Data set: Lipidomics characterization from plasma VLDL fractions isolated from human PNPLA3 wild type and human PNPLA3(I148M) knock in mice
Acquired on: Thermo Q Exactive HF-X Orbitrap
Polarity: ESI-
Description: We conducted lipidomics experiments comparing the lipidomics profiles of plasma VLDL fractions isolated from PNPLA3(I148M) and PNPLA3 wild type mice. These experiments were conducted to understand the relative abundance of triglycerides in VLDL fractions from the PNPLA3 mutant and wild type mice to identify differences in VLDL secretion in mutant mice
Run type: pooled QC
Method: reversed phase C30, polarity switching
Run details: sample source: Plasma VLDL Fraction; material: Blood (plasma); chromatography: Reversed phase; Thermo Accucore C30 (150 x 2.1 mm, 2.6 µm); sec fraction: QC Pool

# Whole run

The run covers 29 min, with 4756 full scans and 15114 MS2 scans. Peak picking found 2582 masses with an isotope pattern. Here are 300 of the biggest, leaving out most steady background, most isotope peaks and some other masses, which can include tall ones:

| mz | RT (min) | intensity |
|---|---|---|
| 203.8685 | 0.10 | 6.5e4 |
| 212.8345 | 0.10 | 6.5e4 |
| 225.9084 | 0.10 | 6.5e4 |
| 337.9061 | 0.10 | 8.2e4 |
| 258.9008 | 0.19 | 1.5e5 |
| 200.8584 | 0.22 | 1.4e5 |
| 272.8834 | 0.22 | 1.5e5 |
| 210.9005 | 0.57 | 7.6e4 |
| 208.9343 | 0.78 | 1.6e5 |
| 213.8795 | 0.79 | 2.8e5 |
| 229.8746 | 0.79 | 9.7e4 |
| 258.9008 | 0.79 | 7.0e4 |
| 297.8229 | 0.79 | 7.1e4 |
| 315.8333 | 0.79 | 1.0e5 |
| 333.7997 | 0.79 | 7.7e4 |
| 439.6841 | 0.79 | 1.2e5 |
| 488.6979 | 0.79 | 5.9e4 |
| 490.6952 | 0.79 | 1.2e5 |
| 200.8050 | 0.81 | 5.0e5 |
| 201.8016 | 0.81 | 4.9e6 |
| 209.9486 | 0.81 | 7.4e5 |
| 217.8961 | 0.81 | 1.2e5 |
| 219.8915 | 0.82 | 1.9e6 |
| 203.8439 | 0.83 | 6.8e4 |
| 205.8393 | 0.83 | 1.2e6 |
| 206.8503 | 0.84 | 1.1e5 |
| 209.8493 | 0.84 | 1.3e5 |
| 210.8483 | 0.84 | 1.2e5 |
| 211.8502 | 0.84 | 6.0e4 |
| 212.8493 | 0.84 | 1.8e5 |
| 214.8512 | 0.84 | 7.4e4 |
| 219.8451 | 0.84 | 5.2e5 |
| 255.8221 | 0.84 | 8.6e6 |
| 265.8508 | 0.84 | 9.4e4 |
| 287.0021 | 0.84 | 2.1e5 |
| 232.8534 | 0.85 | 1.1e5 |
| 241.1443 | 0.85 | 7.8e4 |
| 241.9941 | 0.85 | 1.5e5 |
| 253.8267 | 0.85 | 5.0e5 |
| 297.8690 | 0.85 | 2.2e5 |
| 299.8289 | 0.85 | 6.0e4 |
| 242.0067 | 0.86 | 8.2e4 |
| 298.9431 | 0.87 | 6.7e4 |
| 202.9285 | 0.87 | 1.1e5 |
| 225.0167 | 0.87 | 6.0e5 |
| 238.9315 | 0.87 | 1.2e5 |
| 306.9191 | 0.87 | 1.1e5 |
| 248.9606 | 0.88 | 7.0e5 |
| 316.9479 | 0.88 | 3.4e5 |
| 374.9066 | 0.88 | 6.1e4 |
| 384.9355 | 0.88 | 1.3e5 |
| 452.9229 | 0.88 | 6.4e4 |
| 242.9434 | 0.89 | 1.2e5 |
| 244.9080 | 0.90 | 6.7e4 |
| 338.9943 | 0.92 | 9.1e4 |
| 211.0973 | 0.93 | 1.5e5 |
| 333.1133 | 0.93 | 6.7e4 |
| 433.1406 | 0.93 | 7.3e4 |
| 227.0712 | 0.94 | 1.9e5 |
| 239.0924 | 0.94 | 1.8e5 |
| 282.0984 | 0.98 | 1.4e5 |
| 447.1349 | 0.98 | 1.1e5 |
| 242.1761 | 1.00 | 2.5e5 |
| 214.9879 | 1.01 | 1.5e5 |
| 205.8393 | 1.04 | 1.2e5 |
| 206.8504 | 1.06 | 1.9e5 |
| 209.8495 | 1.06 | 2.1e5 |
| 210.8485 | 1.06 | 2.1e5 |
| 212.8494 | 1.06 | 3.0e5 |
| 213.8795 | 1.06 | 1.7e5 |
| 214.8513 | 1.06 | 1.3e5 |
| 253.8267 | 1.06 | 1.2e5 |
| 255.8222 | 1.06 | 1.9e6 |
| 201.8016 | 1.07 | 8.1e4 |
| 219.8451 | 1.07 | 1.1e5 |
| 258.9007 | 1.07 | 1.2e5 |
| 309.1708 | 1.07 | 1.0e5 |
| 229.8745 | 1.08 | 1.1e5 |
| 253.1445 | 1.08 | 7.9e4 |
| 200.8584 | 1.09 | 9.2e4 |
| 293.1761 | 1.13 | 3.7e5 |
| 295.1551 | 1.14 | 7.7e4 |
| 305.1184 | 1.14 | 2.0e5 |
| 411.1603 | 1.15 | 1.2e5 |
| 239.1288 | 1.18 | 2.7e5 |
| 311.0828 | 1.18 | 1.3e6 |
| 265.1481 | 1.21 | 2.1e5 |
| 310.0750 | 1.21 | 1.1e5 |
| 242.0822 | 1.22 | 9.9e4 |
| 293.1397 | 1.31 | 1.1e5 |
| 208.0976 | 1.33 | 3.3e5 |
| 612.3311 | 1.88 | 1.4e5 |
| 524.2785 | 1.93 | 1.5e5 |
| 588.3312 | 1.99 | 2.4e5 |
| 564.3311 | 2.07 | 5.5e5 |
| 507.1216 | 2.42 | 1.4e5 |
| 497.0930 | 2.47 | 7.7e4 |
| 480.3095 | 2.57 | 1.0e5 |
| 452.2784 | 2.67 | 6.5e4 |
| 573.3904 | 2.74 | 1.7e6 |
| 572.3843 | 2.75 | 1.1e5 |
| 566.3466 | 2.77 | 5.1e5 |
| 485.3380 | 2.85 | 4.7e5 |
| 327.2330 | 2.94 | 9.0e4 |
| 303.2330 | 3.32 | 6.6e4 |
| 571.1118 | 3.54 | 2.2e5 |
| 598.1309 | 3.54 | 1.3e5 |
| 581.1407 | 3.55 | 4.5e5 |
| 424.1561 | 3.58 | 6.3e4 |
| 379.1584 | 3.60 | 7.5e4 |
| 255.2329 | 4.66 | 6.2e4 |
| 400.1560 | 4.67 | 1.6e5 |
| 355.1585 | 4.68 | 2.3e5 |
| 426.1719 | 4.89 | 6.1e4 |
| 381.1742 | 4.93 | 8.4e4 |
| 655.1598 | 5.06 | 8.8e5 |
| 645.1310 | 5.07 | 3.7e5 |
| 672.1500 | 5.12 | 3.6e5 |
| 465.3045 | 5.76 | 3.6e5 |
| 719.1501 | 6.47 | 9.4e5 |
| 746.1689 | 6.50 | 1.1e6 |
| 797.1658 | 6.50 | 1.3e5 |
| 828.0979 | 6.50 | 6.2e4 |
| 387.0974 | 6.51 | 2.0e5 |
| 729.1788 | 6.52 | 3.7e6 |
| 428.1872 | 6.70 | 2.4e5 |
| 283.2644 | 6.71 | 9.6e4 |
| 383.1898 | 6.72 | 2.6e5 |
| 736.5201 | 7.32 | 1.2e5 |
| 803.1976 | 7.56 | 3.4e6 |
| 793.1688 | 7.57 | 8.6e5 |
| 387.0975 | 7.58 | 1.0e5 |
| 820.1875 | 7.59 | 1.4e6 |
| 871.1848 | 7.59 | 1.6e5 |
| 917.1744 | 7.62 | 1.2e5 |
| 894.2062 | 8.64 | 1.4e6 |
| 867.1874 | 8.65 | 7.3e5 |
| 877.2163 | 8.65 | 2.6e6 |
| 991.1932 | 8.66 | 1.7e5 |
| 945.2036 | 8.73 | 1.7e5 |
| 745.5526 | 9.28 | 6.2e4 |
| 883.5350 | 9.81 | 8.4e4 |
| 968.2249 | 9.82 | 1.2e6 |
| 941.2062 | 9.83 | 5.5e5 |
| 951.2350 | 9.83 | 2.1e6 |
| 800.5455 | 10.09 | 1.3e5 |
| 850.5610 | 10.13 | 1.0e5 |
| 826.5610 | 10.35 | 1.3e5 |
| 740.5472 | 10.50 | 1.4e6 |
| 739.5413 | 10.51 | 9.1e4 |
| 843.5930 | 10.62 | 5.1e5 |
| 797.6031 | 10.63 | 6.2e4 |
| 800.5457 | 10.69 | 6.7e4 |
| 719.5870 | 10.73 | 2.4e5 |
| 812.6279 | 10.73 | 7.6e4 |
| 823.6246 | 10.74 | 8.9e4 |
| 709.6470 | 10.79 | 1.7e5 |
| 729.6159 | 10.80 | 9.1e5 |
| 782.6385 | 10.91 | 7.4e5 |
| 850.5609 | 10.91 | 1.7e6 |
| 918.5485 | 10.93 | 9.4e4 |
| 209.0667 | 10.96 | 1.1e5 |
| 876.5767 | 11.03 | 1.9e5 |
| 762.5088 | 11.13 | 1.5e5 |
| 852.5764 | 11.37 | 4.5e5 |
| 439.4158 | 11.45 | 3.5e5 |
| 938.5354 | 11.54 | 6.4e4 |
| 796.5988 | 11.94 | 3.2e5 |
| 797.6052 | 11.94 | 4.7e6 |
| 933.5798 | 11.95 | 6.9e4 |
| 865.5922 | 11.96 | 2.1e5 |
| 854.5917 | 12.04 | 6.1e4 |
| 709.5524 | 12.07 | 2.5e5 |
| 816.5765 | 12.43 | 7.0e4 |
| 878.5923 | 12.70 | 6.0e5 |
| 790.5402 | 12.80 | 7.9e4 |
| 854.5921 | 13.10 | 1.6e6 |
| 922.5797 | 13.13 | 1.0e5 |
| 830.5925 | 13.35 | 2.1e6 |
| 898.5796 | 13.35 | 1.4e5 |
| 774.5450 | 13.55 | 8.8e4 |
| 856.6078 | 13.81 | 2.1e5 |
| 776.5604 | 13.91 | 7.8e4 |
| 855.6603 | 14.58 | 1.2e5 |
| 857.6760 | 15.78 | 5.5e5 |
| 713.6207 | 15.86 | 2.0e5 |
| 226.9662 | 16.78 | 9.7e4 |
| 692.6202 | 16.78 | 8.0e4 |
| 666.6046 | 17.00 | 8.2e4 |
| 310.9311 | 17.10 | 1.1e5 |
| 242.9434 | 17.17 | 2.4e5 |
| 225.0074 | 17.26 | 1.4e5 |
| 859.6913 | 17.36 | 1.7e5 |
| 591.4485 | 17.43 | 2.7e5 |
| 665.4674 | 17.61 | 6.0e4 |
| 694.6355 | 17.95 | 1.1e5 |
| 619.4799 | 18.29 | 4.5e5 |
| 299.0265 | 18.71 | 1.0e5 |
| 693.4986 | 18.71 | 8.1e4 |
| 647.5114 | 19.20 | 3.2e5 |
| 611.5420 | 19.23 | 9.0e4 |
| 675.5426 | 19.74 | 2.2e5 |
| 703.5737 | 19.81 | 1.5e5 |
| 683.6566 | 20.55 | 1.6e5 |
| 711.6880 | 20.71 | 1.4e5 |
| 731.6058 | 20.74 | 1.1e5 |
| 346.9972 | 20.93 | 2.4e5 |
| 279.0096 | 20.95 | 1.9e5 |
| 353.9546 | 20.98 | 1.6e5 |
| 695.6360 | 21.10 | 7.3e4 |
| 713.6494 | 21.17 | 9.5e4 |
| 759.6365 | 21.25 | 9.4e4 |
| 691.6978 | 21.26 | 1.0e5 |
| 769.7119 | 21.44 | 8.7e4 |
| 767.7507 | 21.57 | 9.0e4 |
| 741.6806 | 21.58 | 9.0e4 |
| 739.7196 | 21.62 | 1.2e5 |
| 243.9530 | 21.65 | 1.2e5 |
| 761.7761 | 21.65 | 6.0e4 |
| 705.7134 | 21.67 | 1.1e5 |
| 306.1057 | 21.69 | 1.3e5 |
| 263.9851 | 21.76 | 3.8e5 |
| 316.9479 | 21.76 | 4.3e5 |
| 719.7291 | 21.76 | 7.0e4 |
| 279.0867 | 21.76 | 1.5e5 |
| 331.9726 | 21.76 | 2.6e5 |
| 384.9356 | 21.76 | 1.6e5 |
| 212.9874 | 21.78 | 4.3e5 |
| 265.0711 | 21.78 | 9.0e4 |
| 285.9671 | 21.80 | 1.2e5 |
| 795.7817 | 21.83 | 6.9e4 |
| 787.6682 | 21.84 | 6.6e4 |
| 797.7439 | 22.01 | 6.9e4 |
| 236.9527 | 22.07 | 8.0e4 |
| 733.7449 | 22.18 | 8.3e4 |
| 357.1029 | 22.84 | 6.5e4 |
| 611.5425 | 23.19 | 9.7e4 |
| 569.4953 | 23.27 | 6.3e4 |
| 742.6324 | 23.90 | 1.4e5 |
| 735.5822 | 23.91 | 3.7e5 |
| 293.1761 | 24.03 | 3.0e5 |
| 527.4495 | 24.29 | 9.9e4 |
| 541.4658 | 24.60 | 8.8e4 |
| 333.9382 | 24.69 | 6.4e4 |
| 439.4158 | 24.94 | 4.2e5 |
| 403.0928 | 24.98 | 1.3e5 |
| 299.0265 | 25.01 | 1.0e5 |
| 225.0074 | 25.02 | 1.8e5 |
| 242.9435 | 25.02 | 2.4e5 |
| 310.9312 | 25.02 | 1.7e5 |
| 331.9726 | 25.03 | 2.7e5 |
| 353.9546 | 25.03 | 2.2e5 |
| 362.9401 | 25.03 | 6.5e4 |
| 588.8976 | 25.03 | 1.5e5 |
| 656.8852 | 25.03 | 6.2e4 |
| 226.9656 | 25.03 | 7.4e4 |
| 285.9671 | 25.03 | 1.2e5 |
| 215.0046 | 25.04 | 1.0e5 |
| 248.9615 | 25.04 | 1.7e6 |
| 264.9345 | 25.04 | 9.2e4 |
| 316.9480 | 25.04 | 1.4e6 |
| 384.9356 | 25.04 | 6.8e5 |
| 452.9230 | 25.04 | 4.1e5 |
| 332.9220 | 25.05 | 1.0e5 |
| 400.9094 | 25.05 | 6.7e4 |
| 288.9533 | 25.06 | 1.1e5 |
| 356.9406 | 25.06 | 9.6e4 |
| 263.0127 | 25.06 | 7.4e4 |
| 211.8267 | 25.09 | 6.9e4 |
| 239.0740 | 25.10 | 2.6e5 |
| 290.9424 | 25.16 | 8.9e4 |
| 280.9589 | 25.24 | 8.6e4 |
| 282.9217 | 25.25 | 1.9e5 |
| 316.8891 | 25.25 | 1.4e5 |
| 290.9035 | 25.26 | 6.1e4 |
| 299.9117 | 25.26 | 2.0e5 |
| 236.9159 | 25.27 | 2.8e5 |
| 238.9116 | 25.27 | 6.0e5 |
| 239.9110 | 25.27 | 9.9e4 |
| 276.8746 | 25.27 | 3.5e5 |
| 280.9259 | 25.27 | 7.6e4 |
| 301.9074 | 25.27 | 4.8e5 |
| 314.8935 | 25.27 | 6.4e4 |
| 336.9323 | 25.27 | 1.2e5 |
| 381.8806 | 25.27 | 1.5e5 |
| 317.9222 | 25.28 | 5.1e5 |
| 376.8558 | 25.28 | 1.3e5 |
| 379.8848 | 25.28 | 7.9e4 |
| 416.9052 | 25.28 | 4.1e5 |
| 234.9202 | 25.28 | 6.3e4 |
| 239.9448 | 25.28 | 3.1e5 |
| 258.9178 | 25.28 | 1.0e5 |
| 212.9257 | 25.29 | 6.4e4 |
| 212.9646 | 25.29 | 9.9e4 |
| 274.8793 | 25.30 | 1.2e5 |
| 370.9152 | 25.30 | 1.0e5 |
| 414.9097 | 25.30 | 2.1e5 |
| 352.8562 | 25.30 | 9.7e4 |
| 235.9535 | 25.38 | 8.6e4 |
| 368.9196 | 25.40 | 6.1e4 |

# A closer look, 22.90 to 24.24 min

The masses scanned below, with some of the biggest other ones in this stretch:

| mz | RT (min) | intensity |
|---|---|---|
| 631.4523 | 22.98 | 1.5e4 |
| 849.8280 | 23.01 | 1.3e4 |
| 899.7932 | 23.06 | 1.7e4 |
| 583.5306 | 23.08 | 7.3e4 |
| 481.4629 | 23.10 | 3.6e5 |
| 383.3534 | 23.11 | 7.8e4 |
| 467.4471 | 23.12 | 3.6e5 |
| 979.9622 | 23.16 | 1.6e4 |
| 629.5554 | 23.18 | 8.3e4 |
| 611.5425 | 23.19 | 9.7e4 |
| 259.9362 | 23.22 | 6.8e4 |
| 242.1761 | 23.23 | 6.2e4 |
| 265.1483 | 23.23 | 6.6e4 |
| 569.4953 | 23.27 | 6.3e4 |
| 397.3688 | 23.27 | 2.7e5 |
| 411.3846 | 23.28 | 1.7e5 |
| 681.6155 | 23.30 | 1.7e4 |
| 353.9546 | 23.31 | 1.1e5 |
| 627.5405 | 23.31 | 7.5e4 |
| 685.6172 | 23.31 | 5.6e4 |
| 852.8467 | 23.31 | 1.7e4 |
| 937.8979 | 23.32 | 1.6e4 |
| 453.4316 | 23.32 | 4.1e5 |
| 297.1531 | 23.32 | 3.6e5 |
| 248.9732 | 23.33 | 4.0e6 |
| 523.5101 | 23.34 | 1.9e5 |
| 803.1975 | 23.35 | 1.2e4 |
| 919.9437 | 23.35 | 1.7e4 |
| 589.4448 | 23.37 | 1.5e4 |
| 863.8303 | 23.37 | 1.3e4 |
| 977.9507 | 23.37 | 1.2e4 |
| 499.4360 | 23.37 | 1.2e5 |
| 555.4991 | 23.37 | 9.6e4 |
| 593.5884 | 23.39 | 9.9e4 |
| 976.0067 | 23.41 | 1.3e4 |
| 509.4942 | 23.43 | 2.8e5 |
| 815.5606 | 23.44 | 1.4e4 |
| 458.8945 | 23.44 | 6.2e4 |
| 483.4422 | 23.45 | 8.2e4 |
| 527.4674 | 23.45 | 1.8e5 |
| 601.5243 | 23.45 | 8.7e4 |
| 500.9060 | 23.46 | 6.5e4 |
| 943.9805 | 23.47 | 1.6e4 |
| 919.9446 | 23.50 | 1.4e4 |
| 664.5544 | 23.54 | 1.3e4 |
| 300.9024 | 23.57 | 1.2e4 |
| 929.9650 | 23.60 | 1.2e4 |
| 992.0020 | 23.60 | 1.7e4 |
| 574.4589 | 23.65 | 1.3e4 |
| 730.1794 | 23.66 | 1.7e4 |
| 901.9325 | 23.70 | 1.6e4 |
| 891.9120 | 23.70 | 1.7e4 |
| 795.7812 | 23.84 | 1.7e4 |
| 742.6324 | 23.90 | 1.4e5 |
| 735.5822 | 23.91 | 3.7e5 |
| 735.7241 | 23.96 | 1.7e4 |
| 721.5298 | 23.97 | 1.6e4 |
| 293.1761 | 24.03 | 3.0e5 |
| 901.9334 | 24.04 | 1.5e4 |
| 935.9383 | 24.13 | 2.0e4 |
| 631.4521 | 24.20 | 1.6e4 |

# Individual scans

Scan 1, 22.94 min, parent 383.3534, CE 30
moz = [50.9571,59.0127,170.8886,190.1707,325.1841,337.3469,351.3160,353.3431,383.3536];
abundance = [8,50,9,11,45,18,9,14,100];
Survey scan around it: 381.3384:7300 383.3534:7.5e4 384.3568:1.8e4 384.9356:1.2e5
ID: Composition C24H47O3-; not identified further.

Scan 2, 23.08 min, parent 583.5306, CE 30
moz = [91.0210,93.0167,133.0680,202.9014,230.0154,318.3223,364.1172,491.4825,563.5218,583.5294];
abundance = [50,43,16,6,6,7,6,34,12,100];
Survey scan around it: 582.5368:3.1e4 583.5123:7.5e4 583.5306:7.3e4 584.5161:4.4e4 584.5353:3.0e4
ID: Best ion formula, uncertain: C36H71O5-. This ion alone may not settle the call. The spectrum may be mixed.

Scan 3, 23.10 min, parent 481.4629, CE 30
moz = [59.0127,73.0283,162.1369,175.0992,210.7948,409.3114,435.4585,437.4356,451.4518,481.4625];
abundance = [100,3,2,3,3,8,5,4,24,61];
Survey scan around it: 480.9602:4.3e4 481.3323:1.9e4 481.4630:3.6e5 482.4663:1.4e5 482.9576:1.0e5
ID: Composition C31H61O3-; not identified further.

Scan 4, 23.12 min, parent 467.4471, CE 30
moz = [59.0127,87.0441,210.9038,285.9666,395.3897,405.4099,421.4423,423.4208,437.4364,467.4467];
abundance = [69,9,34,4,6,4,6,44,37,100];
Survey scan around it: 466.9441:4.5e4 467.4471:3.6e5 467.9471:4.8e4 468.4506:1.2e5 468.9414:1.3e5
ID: Composition C30H59O3-; not identified further.

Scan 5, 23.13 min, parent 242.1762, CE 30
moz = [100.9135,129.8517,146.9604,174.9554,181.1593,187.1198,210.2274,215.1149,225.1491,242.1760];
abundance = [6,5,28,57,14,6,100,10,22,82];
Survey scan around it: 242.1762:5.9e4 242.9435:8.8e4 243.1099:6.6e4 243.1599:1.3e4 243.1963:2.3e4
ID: Best ion formula, uncertain: C13H24NO3-. The call may need more than this one scan. Some main peaks are unassigned, so the spectrum may be mixed.

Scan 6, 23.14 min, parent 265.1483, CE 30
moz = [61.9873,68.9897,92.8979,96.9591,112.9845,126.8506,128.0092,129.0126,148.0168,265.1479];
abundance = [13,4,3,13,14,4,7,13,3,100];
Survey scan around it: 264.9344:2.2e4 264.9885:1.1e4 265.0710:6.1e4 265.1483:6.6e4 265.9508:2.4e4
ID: Composition C12H25O4S-; not identified further. The spectrum may be mixed.

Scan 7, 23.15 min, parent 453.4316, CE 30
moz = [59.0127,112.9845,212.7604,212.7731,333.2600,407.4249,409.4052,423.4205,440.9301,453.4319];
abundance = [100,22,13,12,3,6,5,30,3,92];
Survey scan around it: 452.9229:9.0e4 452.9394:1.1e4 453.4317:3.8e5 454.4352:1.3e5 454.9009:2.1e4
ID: Composition C29H57O3-; not identified further.

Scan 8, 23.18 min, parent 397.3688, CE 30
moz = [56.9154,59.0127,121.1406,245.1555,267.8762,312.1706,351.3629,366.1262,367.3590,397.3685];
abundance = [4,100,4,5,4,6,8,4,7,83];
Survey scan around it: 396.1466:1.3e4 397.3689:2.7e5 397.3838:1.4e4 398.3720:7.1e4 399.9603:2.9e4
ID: Composition C25H49O3-; not identified further.

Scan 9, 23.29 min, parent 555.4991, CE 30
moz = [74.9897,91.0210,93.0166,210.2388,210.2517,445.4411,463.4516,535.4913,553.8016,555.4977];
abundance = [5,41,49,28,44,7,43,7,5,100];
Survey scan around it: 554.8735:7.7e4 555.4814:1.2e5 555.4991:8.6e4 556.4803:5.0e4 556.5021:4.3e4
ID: Best ion formula, uncertain: C34H67O5-. This ion alone may not settle the call. Some main peaks are unassigned, so the spectrum may be mixed. The spectrum may be mixed.

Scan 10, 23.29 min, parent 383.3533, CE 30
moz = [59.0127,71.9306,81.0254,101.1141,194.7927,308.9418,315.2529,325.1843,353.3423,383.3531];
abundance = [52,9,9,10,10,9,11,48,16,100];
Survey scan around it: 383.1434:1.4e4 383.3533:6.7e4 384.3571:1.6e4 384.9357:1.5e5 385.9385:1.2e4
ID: Composition C24H47O3-; not identified further.

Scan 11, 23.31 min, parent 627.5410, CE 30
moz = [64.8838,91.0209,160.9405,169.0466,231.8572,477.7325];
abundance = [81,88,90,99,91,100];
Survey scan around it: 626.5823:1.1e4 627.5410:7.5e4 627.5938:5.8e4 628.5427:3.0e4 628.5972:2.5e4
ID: Reads as inorganic or metal-containing ion.

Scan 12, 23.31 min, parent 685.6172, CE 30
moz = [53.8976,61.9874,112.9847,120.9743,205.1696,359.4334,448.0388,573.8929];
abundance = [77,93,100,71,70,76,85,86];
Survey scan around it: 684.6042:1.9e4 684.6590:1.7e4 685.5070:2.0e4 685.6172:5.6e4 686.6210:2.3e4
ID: Reads as inorganic or metal-containing ion.

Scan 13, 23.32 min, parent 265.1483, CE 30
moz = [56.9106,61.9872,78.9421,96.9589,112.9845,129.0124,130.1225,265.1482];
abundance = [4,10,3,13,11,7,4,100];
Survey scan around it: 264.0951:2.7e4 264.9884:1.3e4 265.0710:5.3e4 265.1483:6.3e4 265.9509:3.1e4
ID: Composition C12H25O4S-; not identified further. The spectrum may be mixed.

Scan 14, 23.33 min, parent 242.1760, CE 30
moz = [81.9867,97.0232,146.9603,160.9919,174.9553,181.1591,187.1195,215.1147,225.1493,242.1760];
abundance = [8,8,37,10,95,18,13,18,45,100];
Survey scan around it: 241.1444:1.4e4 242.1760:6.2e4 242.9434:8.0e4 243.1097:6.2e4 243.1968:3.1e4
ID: Best ion formula, uncertain: C13H24NO3-. The call may need more than this one scan.

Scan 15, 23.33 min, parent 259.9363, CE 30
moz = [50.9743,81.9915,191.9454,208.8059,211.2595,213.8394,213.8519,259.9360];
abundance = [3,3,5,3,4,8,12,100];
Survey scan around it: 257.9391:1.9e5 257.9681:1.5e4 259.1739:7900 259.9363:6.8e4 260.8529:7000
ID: Reads as inorganic or metal-containing ion.

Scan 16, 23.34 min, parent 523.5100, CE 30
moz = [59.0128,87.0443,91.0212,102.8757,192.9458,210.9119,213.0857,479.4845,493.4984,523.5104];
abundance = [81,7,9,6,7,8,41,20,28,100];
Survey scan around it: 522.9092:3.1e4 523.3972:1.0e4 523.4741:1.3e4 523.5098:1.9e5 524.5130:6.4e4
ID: Best ion formula, uncertain: C34H67O3-.
Fragment ions: 59.0128 = C2H3O2- | 87.0443 = C4H7O2- | 493.4984 = C33H65O2- (CH2O lost) | 523.5104 = C34H67O3- (precursor)

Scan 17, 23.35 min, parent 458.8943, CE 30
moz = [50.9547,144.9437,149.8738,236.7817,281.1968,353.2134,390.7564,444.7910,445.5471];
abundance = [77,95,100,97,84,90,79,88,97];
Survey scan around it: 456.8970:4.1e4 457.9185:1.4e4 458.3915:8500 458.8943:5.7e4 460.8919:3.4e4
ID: Reads as inorganic or metal-containing ion.

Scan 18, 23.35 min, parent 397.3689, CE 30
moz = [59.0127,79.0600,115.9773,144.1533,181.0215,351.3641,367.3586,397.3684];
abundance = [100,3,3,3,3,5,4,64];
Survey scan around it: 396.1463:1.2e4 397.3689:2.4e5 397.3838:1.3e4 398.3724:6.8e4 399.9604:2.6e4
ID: Composition C25H49O3-; not identified further.

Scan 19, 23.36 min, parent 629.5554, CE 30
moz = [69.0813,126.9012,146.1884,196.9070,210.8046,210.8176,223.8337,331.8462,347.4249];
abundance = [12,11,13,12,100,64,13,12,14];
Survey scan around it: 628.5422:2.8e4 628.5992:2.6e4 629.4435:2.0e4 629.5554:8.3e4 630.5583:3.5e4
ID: Reads as inorganic or metal-containing ion.

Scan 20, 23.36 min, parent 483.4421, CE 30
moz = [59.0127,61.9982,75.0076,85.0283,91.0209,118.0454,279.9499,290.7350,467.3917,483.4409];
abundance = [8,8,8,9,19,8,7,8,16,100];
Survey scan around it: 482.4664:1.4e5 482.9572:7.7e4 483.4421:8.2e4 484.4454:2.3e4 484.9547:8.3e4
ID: Best ion formula, uncertain: C30H59O4-. The spectrum may be mixed.

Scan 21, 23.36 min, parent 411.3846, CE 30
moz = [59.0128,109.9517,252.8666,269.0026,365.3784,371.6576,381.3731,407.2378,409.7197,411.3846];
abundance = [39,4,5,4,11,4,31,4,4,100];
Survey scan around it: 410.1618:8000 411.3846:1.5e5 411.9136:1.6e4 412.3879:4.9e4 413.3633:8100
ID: Precursor loses CH2O to 381.3731, CH2O2 to 365.3784. No confident formula. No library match.

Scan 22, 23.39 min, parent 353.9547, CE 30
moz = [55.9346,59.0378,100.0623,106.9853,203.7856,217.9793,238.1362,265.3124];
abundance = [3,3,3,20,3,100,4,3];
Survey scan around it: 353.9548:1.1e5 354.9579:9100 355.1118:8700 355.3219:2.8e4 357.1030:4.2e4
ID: Reads as inorganic or metal-containing ion.

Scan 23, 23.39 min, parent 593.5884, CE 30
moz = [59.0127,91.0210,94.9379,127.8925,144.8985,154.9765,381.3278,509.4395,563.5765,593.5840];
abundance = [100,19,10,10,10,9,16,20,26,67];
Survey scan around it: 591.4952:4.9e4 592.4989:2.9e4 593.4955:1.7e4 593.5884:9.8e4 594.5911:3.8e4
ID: Best ion formula, uncertain: C39H77O3-.

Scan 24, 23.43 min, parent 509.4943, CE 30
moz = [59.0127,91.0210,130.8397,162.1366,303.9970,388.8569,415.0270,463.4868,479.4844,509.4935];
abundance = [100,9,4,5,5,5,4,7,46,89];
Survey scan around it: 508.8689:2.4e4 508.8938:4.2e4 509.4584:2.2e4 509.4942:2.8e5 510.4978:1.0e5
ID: Best ion formula, uncertain: C33H65O3-.
Fragment ions: 59.0127 = C2H3O2- | 463.4868 = C32H63O- (CH2O2 lost) | 509.4935 = C33H65O3- (precursor)

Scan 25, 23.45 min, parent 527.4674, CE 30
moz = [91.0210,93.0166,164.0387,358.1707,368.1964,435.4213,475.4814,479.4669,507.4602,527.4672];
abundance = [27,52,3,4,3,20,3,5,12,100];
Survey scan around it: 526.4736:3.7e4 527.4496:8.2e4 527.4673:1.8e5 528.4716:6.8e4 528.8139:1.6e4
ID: Best ion formula, uncertain: C32H63O5-. This ion alone may not settle the call.

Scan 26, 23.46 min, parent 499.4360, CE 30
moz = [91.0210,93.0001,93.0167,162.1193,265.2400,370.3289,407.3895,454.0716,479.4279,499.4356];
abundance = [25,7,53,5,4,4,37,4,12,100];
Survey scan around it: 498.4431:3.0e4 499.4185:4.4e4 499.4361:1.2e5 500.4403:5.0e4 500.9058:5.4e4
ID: Best ion formula, uncertain: C30H59O5-. This ion alone may not settle the call.

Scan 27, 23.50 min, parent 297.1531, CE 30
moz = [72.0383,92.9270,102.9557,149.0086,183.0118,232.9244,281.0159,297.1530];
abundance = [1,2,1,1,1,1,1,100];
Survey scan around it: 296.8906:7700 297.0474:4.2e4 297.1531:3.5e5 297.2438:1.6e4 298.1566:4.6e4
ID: Best ion formula, uncertain: C16H25O3S-. The call may need more than this one scan.

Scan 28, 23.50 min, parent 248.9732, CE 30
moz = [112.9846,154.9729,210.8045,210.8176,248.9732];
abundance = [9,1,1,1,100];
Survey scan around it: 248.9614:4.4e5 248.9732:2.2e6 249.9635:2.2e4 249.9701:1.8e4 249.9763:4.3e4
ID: Reads as inorganic or metal-containing ion.

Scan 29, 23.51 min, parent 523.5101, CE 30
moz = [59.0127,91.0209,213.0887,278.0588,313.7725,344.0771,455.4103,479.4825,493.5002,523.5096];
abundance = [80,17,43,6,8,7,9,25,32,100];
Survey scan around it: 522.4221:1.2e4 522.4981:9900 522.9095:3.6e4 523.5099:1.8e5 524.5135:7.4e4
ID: Best ion formula, uncertain: C34H67O3-.

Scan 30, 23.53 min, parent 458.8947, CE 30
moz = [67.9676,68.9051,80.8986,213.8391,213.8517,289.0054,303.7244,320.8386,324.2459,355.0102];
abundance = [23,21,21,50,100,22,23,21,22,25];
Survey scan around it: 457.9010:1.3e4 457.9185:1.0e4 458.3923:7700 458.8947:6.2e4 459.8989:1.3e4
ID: Reads as inorganic or metal-containing ion.

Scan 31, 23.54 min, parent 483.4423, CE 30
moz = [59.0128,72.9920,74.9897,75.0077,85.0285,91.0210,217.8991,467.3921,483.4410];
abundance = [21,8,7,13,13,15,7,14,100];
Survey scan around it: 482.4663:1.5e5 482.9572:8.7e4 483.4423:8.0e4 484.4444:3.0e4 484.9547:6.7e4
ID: Best ion formula, uncertain: C30H59O4-. The spectrum may be mixed.
Fragment ions: 59.0128 = C2H3O2- | 72.9920 = C2HO3- | 75.0077 = C2H3O3- | 85.0285 = C4H5O2- | 483.4410 = C30H59O4- (precursor)

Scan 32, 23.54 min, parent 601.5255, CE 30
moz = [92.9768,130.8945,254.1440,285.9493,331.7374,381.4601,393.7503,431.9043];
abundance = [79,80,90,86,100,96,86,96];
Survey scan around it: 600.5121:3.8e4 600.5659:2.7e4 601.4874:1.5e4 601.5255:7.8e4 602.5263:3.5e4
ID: Reads as inorganic or metal-containing ion.

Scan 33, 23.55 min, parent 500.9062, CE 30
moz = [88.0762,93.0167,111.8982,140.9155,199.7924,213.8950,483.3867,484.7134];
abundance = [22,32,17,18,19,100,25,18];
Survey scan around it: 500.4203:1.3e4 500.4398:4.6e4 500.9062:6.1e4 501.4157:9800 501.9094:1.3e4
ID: Reads as inorganic or metal-containing ion.

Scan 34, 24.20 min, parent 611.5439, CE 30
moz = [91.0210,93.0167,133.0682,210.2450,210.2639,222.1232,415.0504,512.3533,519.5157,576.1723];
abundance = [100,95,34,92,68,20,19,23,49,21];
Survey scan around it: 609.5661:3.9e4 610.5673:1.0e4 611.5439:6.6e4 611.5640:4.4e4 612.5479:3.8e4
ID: No confident formula. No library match.

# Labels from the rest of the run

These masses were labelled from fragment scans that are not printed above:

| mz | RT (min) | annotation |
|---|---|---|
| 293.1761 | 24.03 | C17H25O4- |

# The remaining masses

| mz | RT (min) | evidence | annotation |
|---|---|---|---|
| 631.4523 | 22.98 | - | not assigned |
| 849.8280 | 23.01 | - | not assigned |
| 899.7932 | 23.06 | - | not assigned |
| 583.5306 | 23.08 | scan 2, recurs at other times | tentatively C36H71O5- (the spectrum may be mixed) (perhaps background, or a peak's tail) |
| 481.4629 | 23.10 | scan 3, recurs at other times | probably C31H61O3- (perhaps background, or a peak's tail) |
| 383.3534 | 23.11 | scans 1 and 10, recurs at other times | probably C24H47O3- (perhaps background, or a peak's tail) |
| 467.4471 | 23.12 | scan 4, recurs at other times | probably C30H59O3- (perhaps background, or a peak's tail) |
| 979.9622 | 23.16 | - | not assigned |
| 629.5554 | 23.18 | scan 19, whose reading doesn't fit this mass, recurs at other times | not assigned (perhaps background, or a peak's tail) |
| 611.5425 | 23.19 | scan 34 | not assigned |
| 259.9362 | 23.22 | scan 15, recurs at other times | probably an inorganic or metal-containing ion (perhaps background, or a peak's tail) |
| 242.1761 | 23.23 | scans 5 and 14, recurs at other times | tentatively C13H24NO3- (the spectrum may be mixed) (perhaps background, or a peak's tail) |
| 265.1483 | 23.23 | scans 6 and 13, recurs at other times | probably C12H25O4S- (the spectrum may be mixed) (perhaps background, or a peak's tail) |
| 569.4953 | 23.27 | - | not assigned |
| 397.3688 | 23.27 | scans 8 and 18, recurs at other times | probably C25H49O3- (perhaps background, or a peak's tail) |
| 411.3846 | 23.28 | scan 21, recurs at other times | not assigned (perhaps background, or a peak's tail) |
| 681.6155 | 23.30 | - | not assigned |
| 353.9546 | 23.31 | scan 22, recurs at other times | probably an inorganic or metal-containing ion (perhaps background, or a peak's tail) |
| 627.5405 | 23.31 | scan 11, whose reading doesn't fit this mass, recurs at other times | not assigned (perhaps background, or a peak's tail) |
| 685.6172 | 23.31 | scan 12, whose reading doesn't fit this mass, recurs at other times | not assigned (perhaps background, or a peak's tail) |
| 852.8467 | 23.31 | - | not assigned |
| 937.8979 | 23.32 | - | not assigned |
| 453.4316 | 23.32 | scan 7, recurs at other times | probably C29H57O3- (perhaps background, or a peak's tail) |
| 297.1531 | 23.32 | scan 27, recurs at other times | tentatively C16H25O3S- (perhaps background, or a peak's tail) |
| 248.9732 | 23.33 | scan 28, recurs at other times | probably an inorganic or metal-containing ion (perhaps background, or a peak's tail) |
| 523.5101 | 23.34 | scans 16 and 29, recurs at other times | tentatively C34H67O3- (perhaps background, or a peak's tail) |
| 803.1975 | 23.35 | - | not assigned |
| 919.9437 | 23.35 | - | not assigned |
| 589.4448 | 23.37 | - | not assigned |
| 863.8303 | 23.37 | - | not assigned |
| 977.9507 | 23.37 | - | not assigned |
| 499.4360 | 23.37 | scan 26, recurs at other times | tentatively C30H59O5- (perhaps background, or a peak's tail) |
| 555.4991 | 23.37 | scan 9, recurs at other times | tentatively C34H67O5- (the spectrum may be mixed) (perhaps background, or a peak's tail) |
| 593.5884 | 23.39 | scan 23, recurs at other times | tentatively C39H77O3- (perhaps background, or a peak's tail) |
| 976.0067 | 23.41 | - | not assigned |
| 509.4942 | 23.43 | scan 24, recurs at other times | tentatively C33H65O3- (perhaps background, or a peak's tail) |
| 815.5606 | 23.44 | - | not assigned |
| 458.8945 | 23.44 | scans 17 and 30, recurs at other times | probably an inorganic or metal-containing ion (perhaps background, or a peak's tail) |
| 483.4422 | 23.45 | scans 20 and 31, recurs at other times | tentatively C30H59O4- (the spectrum may be mixed) (perhaps background, or a peak's tail) |
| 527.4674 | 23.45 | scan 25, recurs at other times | tentatively C32H63O5- (perhaps background, or a peak's tail) |
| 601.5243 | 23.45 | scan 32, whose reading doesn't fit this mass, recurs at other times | not assigned (perhaps background, or a peak's tail) |
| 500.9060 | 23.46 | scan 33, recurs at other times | probably an inorganic or metal-containing ion (perhaps background, or a peak's tail) |
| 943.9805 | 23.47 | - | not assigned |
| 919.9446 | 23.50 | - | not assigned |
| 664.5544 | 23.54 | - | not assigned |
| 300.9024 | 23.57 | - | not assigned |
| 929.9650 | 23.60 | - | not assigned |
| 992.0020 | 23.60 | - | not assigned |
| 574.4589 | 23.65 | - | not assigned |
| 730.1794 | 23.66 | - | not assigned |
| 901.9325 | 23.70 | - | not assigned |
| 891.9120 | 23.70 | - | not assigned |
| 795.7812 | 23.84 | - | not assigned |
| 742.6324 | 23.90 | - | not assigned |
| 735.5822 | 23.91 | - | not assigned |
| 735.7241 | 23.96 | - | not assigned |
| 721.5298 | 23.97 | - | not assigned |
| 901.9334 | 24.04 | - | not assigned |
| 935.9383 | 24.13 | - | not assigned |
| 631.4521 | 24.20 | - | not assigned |